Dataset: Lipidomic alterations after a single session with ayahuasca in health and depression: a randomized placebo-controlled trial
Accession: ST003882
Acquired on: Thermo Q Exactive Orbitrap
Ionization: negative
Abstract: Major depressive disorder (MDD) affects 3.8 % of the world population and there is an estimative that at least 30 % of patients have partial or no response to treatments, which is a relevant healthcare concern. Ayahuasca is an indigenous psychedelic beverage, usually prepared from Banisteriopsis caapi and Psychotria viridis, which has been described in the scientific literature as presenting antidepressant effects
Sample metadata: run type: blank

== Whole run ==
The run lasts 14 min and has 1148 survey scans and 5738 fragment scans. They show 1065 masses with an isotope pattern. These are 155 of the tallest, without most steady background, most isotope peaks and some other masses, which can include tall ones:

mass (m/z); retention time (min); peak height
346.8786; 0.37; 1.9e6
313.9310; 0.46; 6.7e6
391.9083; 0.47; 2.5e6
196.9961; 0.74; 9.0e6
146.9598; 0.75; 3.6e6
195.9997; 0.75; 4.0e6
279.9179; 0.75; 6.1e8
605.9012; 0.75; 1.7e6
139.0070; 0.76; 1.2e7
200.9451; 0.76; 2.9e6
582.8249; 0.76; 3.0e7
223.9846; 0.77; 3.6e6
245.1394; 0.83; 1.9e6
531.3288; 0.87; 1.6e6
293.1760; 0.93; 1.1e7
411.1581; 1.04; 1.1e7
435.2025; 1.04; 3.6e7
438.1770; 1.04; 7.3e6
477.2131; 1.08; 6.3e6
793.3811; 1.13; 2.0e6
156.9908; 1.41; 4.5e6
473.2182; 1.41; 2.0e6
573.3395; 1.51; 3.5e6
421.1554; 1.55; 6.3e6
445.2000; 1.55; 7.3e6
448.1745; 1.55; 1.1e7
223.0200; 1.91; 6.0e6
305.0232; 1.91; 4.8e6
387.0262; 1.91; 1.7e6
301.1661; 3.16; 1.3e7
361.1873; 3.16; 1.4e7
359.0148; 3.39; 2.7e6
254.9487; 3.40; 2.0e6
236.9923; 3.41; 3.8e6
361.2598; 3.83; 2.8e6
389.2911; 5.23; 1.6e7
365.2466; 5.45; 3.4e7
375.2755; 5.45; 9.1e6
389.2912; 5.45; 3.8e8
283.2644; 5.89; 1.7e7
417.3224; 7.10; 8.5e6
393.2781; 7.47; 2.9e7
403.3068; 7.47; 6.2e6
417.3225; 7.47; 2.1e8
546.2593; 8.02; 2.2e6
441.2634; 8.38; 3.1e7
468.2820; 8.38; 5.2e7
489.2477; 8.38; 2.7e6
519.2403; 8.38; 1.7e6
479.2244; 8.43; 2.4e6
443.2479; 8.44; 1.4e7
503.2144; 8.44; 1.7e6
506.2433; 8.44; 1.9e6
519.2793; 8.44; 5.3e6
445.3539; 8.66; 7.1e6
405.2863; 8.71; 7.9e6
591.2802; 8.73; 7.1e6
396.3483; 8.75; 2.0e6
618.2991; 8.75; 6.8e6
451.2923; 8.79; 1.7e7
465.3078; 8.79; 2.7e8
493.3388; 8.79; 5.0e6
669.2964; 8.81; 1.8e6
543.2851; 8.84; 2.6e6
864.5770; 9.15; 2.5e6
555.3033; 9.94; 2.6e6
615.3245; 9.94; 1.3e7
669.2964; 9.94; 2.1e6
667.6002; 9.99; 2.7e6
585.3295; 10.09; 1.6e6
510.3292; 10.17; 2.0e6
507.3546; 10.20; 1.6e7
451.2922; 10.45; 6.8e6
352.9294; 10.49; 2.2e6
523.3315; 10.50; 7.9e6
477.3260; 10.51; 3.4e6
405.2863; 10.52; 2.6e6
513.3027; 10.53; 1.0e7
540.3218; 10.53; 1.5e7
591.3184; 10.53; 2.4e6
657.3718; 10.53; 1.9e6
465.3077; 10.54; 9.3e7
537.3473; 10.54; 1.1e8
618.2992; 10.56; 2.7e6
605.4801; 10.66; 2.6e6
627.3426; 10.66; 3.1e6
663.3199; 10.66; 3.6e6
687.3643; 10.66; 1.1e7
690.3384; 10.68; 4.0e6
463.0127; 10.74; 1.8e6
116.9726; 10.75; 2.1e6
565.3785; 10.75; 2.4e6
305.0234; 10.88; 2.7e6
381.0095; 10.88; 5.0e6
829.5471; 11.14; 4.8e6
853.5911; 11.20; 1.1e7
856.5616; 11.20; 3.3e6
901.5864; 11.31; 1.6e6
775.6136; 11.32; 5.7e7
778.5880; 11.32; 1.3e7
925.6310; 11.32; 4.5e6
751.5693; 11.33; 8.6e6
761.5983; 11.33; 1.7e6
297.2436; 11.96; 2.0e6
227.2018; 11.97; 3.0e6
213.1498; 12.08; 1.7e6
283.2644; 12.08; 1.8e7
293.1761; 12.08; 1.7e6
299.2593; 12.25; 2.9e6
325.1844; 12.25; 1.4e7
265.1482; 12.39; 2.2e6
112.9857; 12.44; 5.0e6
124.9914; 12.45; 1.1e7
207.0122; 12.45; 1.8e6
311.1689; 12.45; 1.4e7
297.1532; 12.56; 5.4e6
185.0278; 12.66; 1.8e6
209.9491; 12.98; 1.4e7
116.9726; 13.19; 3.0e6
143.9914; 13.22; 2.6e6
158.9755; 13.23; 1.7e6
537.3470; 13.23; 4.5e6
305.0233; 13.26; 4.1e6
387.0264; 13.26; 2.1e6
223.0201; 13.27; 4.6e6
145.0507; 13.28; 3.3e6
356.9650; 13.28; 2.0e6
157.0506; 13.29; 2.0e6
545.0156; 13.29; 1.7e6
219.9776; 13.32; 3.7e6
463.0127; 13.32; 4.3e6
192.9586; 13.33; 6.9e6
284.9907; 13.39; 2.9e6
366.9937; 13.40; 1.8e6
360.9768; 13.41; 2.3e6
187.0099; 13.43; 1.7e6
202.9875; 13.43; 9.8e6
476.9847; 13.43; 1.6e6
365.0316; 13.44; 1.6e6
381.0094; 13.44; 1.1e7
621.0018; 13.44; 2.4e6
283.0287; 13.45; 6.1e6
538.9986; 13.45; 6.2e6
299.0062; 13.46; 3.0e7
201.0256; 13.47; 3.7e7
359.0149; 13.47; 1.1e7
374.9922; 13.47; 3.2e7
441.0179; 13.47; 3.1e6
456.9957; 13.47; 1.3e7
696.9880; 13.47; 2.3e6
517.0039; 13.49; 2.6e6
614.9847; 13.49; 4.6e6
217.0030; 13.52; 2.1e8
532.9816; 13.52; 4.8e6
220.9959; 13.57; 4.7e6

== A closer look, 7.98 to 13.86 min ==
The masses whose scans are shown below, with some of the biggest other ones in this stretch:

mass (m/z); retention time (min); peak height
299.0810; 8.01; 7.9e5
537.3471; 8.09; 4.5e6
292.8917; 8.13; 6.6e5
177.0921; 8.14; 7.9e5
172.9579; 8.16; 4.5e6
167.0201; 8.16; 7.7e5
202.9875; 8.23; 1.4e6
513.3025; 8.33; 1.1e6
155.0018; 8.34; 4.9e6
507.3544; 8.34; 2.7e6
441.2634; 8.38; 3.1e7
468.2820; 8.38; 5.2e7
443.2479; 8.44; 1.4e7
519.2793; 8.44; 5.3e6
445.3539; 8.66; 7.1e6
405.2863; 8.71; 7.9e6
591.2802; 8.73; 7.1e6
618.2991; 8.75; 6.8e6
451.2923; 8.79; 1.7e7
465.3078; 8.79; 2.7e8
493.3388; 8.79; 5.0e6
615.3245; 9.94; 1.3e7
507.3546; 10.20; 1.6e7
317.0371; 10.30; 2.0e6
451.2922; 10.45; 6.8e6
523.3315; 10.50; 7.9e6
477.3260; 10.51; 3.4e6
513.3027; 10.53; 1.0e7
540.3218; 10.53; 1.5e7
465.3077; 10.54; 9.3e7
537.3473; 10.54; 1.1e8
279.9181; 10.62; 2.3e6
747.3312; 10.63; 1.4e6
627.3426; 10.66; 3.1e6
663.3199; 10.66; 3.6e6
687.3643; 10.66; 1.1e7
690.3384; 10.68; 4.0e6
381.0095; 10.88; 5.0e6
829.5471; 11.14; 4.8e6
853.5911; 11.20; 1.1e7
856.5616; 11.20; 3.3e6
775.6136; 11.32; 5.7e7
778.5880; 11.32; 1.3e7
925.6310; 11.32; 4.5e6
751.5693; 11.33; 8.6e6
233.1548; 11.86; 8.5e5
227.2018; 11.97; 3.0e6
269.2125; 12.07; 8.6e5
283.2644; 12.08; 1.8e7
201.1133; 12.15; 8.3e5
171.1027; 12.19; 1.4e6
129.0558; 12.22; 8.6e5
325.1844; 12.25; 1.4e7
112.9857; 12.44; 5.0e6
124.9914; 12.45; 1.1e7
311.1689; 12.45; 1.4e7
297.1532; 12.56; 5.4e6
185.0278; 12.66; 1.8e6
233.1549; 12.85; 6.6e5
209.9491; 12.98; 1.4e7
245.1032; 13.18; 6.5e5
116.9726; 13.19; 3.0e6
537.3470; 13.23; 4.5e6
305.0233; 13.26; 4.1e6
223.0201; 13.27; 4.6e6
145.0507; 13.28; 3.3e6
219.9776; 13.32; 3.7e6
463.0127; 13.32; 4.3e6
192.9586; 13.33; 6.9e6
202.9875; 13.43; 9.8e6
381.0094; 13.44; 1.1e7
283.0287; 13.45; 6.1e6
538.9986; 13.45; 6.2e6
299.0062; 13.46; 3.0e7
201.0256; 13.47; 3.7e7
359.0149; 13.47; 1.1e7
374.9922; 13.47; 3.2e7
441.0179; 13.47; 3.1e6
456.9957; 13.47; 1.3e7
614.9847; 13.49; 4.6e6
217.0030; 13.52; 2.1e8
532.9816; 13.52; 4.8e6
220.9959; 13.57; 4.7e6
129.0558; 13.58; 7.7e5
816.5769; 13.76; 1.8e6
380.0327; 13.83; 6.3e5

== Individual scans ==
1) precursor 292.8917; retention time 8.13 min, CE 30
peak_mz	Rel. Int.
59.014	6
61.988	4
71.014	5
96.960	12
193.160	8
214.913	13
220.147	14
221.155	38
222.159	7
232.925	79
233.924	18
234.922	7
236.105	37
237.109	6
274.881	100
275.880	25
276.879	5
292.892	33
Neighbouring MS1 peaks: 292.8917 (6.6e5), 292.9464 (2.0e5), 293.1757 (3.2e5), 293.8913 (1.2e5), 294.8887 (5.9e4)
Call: Reads as inorganic or metal-containing ion.

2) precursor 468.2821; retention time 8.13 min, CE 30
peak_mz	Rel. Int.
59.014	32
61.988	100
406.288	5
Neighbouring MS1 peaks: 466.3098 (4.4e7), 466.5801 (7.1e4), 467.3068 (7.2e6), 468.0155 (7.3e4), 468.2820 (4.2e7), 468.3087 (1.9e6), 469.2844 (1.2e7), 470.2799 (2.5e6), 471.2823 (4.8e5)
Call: Candidate ion formulas, none certain: C21H42NO10- 0.75. Fragments with one fitting formula: 59.014 C2H3O2-.

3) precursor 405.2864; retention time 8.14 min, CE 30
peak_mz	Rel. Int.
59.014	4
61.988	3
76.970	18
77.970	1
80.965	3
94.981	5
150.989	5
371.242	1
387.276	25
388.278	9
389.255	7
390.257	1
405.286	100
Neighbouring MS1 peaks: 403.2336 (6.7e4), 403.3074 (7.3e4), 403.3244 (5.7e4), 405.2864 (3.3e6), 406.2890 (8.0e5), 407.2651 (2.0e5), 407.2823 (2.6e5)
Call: Mass differences fit H2O to 387.276. Fragments with one fitting formula: 59.014 C2H3O2-.

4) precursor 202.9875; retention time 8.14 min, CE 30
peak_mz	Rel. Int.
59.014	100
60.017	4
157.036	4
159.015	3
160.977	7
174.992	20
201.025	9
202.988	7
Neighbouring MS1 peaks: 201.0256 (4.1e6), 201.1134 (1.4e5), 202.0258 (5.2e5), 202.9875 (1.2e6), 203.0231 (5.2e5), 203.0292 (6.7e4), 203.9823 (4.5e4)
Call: Candidate ion formulas, none certain: C3H9O6P2- 0.44. Mass differences fit CO to 174.992. Fragments with one fitting formula: 59.014 C2H3O2-.

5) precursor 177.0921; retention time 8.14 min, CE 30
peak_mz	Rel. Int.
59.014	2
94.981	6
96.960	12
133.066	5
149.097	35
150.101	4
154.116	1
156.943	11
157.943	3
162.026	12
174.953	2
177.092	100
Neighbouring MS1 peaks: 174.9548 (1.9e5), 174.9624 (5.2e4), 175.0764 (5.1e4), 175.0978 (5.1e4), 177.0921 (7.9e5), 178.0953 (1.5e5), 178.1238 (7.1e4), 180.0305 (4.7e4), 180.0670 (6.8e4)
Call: Likely formula C11H14O2 ([M-H]-, ion C11H13O2-).

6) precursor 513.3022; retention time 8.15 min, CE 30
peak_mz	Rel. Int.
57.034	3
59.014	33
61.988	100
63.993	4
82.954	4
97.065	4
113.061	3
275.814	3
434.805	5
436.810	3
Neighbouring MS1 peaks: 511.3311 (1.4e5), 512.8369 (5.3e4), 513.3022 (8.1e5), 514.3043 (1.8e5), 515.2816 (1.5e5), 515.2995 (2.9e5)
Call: Candidate ion formulas, none certain: C22H45N2O11- 0.16. Fragments with one fitting formula: 59.014 C2H3O2-.

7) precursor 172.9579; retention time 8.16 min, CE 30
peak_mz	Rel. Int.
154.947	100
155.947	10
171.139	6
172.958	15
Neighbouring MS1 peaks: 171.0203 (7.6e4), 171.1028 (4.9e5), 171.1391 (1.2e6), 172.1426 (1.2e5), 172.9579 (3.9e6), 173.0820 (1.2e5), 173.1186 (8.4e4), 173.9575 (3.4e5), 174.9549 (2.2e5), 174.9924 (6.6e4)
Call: Candidate ion formulas, none certain: C5H2ClN2OS- 0.56. The first would be C5H3ClN2OS as [M-H]-. Mass differences fit H2O to 154.947.

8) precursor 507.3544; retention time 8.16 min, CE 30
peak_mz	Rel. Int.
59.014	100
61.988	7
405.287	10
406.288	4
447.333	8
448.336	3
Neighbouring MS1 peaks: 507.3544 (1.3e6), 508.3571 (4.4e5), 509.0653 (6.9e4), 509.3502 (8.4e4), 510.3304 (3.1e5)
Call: Candidate ion formulas, none certain: C27H47N4O5- 0.08. Fragments with one fitting formula: 59.014 C2H3O2-.

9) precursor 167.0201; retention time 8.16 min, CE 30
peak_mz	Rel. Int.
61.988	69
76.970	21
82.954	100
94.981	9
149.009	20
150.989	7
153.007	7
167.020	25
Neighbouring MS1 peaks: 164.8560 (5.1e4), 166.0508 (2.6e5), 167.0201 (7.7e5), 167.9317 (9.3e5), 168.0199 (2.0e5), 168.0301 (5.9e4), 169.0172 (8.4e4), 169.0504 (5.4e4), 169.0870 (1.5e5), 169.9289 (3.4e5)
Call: Likely magnesium adduct ion: MgC3H10NO3Cl-.

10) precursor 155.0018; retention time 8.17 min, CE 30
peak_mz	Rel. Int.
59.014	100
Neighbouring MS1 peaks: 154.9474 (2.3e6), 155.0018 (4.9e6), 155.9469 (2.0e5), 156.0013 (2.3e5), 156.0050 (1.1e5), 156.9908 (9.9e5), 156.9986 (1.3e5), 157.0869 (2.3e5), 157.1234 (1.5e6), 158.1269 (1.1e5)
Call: Candidate ion formulas, none certain: C3H7O5S- 0.78. The first would be C3H8O5S as [M-H]-. Fragments with one fitting formula: 59.014 C2H3O2-.

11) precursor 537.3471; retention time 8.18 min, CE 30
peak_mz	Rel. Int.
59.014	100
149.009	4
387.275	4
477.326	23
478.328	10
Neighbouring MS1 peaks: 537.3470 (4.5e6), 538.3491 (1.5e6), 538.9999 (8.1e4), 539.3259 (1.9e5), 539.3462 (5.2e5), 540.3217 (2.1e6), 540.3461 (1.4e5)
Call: Mass differences fit C2H4O2 to 477.326. Fragments with one fitting formula: 59.014 C2H3O2-.

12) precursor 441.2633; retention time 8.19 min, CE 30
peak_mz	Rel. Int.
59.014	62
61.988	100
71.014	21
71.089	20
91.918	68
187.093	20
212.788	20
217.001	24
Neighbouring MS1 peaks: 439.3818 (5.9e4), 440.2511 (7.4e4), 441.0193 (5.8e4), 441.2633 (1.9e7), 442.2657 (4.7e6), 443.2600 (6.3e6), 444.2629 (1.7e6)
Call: Fragments with one fitting formula: 71.014 C3H3O2-, 59.014 C2H3O2-.

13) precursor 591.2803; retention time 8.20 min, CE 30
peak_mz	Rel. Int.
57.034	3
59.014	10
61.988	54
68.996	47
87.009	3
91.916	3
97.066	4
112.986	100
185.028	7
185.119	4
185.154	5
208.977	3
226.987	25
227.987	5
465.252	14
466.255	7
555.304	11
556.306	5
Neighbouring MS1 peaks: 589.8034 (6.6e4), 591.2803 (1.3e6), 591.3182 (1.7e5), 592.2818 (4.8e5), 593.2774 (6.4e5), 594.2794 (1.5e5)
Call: Mass differences fit HCl to 555.304. Fragments with one fitting formula: 59.014 C2H3O2-.

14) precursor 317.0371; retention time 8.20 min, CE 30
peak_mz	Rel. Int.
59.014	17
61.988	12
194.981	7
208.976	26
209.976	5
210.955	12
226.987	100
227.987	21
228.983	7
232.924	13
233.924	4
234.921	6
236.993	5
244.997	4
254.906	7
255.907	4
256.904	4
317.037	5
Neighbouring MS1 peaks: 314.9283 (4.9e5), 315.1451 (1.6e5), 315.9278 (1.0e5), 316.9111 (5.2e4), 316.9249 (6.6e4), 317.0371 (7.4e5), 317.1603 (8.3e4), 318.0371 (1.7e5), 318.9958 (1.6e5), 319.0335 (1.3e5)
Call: Reads as inorganic or metal-containing ion.

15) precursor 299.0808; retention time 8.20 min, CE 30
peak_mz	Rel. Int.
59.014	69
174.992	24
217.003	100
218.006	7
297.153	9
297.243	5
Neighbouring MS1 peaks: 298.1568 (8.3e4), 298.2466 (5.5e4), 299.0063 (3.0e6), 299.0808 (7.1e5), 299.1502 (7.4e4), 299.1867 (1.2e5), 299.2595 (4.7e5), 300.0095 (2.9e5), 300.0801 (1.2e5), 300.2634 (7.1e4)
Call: Candidate ion formulas, none certain: C10H19O8S- 0.35. Fragments with one fitting formula: 59.014 C2H3O2-. The spectrum may be mixed.

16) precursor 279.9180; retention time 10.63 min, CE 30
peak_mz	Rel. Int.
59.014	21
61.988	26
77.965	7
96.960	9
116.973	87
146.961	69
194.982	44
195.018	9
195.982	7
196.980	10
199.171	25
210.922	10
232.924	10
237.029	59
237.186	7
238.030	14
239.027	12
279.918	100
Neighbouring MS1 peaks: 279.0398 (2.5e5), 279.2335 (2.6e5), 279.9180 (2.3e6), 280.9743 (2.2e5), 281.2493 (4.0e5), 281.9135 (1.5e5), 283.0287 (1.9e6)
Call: Composition C2F6NO4S2-; not identified further.

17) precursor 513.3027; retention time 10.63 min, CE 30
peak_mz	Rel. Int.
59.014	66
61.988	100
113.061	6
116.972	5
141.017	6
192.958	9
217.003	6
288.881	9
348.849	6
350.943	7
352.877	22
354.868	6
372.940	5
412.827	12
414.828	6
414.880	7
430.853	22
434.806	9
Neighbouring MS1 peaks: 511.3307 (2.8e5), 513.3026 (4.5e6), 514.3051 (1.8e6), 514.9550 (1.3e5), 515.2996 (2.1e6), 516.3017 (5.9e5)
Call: Candidate ion formulas, none certain: C22H45N2O11- 0.17. Fragments with one fitting formula: 113.061 C6H9O2-, 59.014 C2H3O2-.

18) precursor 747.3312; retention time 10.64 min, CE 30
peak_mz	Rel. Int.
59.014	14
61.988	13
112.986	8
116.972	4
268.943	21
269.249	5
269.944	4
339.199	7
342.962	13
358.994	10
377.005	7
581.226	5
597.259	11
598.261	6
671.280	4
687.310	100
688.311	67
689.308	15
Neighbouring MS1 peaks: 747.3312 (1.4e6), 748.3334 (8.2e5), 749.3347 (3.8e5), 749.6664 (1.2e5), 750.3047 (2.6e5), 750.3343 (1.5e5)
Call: Mass differences fit C2H4O2 to 687.310. Fragments with one fitting formula: 59.014 C2H3O2-.

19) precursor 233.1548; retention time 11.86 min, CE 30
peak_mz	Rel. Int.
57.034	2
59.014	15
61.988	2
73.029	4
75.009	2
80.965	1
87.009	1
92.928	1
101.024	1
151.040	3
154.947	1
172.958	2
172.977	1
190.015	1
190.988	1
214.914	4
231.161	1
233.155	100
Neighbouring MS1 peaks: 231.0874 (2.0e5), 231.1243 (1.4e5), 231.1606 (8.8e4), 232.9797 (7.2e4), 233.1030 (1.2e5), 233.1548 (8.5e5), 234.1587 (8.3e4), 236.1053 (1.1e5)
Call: Composition C15H21O2-; not identified further.
Peak formulas, by exact mass: m/z 57.034 C3H5O- | m/z 59.014 C2H3O2- | m/z 73.029 C3H5O2- | m/z 233.155 C15H21O2- (precursor)

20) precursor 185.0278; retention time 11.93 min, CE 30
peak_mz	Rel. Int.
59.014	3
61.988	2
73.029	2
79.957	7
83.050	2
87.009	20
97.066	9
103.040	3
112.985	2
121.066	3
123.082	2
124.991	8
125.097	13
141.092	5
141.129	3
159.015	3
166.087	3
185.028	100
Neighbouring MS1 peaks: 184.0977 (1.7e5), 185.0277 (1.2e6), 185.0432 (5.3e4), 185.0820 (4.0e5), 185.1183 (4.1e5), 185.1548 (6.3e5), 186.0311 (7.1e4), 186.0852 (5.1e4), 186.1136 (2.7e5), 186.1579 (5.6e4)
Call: Likely formula C8H10O3S ([M-H]-, ion C8H9O3S-). Likely class: Benzene and substituted derivatives.
Peak formulas, by exact mass: m/z 59.014 C2H3O2- | m/z 73.029 C3H5O2- | m/z 83.050 C5H7O- | m/z 87.009 C3H3O3- (loss of C5H6S) | m/z 97.066 C6H9O- (loss of C2O2S) | m/z 103.040 C4H7O3- (loss of C4H2S) | m/z 121.066 C8H9O- (loss of O2S) | m/z 185.028 C8H9O3S- (precursor)
Structure candidates for C8H10O3S [M-H]-, most likely first: 4-ethylphenylsulfonic acid, CCc1ccc(S(=O)(=O)O)cc1 (10%) | 2,4-Dimethylbenzenesulfonic acid, Cc1ccc(S(=O)(=O)O)c(C)c1 (4%) | other (86%)

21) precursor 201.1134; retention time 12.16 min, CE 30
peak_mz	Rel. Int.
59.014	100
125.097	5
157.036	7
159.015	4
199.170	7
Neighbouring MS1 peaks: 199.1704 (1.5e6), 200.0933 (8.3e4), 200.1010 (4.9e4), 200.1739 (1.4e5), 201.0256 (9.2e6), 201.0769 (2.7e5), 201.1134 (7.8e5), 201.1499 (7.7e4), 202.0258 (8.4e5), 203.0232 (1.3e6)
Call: Composition C10H17O4-; not identified further.
Peak formulas, by exact mass: m/z 59.014 C2H3O2- | m/z 125.097 C8H13O- (loss of C2H4O3)

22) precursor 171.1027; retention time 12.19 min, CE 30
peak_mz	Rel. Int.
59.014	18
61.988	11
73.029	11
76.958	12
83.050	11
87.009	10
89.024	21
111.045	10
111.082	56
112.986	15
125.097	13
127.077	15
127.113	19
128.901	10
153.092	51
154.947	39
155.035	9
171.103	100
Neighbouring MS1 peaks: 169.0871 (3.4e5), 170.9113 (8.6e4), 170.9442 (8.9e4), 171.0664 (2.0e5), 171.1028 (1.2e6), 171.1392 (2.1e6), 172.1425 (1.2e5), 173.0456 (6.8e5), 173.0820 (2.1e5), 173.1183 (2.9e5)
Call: Composition C9H15O3-; not identified further.
Peak formulas, by exact mass: m/z 59.014 C2H3O2- | m/z 73.029 C3H5O2- (loss of C6H10O) | m/z 83.050 C5H7O- (loss of C4H8O2) | m/z 87.009 C3H3O3- (loss of C6H12) | m/z 89.024 C3H5O3- (loss of C6H10) | m/z 111.045 C6H7O2- (loss of C3H8O) | m/z 111.082 C7H11O- (loss of C2H4O2) | m/z 125.097 C8H13O- (loss of CH2O2) | m/z 127.077 C7H11O2- (loss of C2H4O) | m/z 127.113 C8H15O- (loss of CO2) | m/z 153.092 C9H13O2- (loss of H2O) | m/z 171.103 C9H15O3- (precursor)

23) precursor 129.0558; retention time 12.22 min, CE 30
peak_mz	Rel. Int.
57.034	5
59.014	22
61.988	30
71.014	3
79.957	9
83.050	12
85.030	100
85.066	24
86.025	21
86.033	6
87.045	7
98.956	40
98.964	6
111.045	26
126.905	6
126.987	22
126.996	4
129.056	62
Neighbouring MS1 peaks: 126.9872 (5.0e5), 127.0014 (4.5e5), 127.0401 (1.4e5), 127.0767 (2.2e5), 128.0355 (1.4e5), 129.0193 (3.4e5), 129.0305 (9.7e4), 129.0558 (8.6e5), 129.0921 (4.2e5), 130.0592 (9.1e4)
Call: Composition C6H9O3-; not identified further.
Peak formulas, by exact mass: m/z 57.034 C3H5O- (loss of C3H4O2) | m/z 59.014 C2H3O2- (loss of C4H6O) | m/z 83.050 C5H7O- (loss of CH2O2) | m/z 85.030 C4H5O2- (loss of C2H4O) | m/z 85.066 C5H9O- (loss of CO2) | m/z 87.045 C4H7O2- (loss of C2H2O) | m/z 111.045 C6H7O2- (loss of H2O) | m/z 129.056 C6H9O3- (precursor)

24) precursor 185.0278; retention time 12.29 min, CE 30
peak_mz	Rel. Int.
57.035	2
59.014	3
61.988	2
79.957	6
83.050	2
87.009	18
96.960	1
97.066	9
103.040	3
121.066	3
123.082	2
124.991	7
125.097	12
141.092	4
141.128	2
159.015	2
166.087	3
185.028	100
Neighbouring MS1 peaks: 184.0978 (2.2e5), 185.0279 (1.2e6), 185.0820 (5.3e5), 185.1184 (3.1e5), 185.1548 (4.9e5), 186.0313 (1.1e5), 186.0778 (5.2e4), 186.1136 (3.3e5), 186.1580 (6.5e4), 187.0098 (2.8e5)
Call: Composition C8H9O3S-; not identified further. Likely class: Benzene and substituted derivatives.
Peak formulas, by exact mass: m/z 57.035 C3H5O- | m/z 59.014 C2H3O2- | m/z 83.050 C5H7O- | m/z 87.009 C3H3O3- (loss of C5H6S) | m/z 97.066 C6H9O- (loss of C2O2S) | m/z 103.040 C4H7O3- (loss of C4H2S) | m/z 121.066 C8H9O- (loss of O2S) | m/z 185.028 C8H9O3S- (precursor)

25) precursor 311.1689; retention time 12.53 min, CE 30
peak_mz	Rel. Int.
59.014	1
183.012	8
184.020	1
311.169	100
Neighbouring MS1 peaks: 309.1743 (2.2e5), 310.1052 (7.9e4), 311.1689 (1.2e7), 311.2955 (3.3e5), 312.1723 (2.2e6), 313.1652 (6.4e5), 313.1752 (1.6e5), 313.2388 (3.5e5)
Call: Likely formula C17H28O3S ([M-H]-, ion C17H27O3S-). Likely class: Benzene and substituted derivatives.
Peak formulas, by exact mass: m/z 59.014 C2H3O2- | m/z 183.012 C8H7O3S- | m/z 184.020 C8H8O3S-• | m/z 311.169 C17H27O3S- (precursor)
Structure candidates for C17H28O3S [M-H]-, most likely first: 4-undecan-3-ylbenzenesulfonic acid, CCCCCCCCC(CC)c1ccc(S(=O)(=O)O)cc1 (13%) | 4-undecan-6-ylbenzenesulfonic acid, CCCCCC(CCCCC)c1ccc(S(=O)(=O)O)cc1 (11%) | C11-LAS, CCCCCCC(CCCC)c1ccc(S(=O)(=O)O)cc1 (7%) | 4-undecan-2-ylbenzenesulfonic acid, CCCCCCCCCC(C)c1ccc(S(=O)(=O)O)cc1 (7%) | other (62%)

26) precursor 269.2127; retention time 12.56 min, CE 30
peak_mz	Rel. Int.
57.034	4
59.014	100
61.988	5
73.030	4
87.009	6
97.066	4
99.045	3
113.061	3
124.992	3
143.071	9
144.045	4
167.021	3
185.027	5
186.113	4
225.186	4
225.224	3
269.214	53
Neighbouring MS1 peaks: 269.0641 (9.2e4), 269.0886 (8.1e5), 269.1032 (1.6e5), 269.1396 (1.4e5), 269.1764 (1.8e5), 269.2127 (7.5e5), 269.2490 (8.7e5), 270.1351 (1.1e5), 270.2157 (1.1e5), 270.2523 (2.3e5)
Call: Composition C16H29O3-; not identified further.
Peak formulas, by exact mass: m/z 57.034 C3H5O- | m/z 59.014 C2H3O2- | m/z 73.030 C3H5O2- | m/z 87.009 C3H3O3- | m/z 97.066 C6H9O- | m/z 143.071 C7H11O3- | m/z 225.186 C14H25O2- (loss of C2H4O) | m/z 269.214 C16H29O3- (precursor)

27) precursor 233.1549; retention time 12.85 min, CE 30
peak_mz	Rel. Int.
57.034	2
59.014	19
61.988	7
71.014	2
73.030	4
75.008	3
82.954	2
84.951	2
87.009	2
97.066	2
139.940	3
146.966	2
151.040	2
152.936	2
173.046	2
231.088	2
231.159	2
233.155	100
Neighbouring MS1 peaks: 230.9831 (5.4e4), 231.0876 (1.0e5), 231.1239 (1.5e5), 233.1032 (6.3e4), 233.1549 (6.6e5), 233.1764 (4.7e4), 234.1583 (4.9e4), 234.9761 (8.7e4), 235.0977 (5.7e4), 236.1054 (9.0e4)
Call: Composition C15H21O2-; not identified further.
Peak formulas, by exact mass: m/z 57.034 C3H5O- | m/z 59.014 C2H3O2- | m/z 71.014 C3H3O2- | m/z 73.030 C3H5O2- | m/z 97.066 C6H9O- | m/z 233.155 C15H21O2- (precursor)

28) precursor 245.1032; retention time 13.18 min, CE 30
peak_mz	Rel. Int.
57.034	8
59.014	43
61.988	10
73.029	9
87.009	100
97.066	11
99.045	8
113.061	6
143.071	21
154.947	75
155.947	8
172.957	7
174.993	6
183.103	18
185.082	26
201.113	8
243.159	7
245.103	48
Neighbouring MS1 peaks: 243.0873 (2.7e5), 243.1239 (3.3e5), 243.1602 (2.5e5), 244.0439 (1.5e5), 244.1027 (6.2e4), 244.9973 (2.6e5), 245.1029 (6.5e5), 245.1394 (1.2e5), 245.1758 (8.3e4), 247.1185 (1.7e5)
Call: Composition C11H17O6-; not identified further.
Peak formulas, by exact mass: m/z 57.034 C3H5O- | m/z 59.014 C2H3O2- | m/z 73.029 C3H5O2- | m/z 87.009 C3H3O3- | m/z 97.066 C6H9O- | m/z 99.045 C5H7O2- | m/z 113.061 C6H9O2- | m/z 143.071 C7H11O3- | m/z 183.103 C10H15O3- (loss of CH2O3) | m/z 185.082 C9H13O4- (loss of C2H4O2) | m/z 201.113 C10H17O4- (loss of CO2) | m/z 245.103 C11H17O6- (precursor)

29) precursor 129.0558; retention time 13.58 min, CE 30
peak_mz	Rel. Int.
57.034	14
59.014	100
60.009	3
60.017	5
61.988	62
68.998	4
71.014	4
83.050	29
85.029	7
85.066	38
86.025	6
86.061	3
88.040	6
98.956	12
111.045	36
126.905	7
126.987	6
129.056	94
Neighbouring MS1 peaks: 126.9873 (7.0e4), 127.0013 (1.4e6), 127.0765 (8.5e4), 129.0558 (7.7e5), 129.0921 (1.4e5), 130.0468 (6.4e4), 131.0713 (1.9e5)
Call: Composition C6H9O3-; not identified further. Likely class: Lactones.
Peak formulas, by exact mass: m/z 57.034 C3H5O- (loss of C3H4O2) | m/z 59.014 C2H3O2- (loss of C4H6O) | m/z 83.050 C5H7O- (loss of CH2O2) | m/z 85.029 C4H5O2- (loss of C2H4O) | m/z 85.066 C5H9O- (loss of CO2) | m/z 111.045 C6H7O2- (loss of H2O) | m/z 129.056 C6H9O3- (precursor)

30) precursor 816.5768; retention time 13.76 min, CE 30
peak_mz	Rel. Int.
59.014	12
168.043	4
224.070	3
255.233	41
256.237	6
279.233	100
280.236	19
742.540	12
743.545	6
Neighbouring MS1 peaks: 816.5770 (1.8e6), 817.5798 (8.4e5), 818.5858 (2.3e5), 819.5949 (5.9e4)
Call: phosphatidylcholine; PC 16:0_18:2; C42H80NO8P; [M+CH3COO]-.
Peak formulas, by exact mass: m/z 59.014 C2H3O2- | m/z 168.043 C4H11NO4P- | m/z 255.233 C16H31O2- | m/z 279.233 C18H31O2- | m/z 742.540 C41H77NO8P- (loss of C3H6O2)

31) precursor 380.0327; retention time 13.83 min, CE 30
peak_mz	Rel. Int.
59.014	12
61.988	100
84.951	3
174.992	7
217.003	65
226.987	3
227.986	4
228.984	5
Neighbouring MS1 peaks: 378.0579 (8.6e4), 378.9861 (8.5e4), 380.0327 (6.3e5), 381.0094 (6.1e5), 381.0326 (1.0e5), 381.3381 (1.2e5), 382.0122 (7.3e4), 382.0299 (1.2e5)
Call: Formula only (level 4): ion C16H9F3N3O3S-; adduct uncertain.
Peak formulas, by exact mass: m/z 59.014 C2H3O2-

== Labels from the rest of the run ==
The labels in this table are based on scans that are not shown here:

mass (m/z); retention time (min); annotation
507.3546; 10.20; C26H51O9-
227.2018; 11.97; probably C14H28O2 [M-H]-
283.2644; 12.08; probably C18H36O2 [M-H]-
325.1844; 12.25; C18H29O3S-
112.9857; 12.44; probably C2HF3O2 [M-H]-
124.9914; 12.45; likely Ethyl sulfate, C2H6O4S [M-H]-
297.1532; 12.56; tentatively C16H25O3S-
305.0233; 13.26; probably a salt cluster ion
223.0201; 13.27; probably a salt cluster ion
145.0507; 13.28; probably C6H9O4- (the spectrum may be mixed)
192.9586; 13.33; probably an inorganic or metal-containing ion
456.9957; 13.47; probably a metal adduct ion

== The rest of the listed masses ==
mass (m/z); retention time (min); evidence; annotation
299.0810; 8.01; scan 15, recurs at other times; unknown (perhaps background, or a peak's tail)
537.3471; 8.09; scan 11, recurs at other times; unknown (perhaps background, or a peak's tail)
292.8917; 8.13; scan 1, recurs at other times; probably an inorganic or metal-containing ion (perhaps background, or a peak's tail)
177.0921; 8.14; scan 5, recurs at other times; probably C11H14O2 [M-H]- (perhaps background, or a peak's tail)
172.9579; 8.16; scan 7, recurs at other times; unknown (perhaps background, or a peak's tail)
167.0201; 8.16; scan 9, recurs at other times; probably a magnesium adduct ion (perhaps background, or a peak's tail)
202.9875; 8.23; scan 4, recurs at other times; unknown (perhaps background, or a peak's tail)
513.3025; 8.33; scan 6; unknown
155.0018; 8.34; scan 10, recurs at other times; unknown (perhaps background, or a peak's tail)
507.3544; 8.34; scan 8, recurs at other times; unknown (perhaps background, or a peak's tail)
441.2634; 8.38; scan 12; unknown
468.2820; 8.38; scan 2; unknown
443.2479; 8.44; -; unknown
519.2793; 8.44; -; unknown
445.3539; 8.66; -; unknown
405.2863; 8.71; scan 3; unknown
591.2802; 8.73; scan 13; unknown
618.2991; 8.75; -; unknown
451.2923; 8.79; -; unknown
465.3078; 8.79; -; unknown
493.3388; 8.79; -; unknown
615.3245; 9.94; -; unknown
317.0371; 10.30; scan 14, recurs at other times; probably an inorganic or metal-containing ion (perhaps background, or a peak's tail)
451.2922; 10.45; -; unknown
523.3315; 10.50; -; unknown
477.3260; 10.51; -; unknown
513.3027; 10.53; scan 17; unknown
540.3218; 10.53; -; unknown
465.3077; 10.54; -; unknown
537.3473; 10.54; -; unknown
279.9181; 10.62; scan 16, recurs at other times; probably C2F6NO4S2- (perhaps background, or a peak's tail)
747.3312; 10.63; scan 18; unknown
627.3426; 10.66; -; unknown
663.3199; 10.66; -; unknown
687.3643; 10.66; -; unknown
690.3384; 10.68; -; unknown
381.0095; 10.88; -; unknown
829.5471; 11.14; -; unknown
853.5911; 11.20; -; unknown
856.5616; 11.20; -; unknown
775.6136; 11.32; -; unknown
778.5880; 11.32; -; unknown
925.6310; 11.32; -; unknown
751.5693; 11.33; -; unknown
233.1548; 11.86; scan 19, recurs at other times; C15H21O2- (perhaps background, or a peak's tail)
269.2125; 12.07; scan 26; C16H29O3-
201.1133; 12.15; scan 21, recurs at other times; C10H17O4- (perhaps background, or a peak's tail)
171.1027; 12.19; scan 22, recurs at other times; C9H15O3- (perhaps background, or a peak's tail)
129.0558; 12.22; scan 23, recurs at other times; C6H9O3- (perhaps background, or a peak's tail)
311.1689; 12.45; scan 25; probably C17H28O3S [M-H]-
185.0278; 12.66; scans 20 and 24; probably C8H10O3S [M-H]-
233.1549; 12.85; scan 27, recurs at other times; C15H21O2- (perhaps background, or a peak's tail)
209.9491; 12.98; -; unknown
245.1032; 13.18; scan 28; C11H17O6-
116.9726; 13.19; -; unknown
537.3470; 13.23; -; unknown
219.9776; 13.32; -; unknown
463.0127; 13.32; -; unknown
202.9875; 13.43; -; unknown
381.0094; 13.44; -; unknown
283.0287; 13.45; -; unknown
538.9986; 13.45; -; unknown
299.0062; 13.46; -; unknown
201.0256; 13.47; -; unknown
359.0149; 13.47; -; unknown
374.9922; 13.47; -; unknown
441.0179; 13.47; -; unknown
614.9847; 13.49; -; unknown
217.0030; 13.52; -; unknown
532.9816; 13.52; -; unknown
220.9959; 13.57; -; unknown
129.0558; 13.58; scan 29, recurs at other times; C6H9O3- (perhaps background, or a peak's tail)
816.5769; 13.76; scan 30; PC 16:0_18:2, C42H80NO8P [M+CH3COO]-
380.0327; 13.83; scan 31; C16H9F3N3O3S-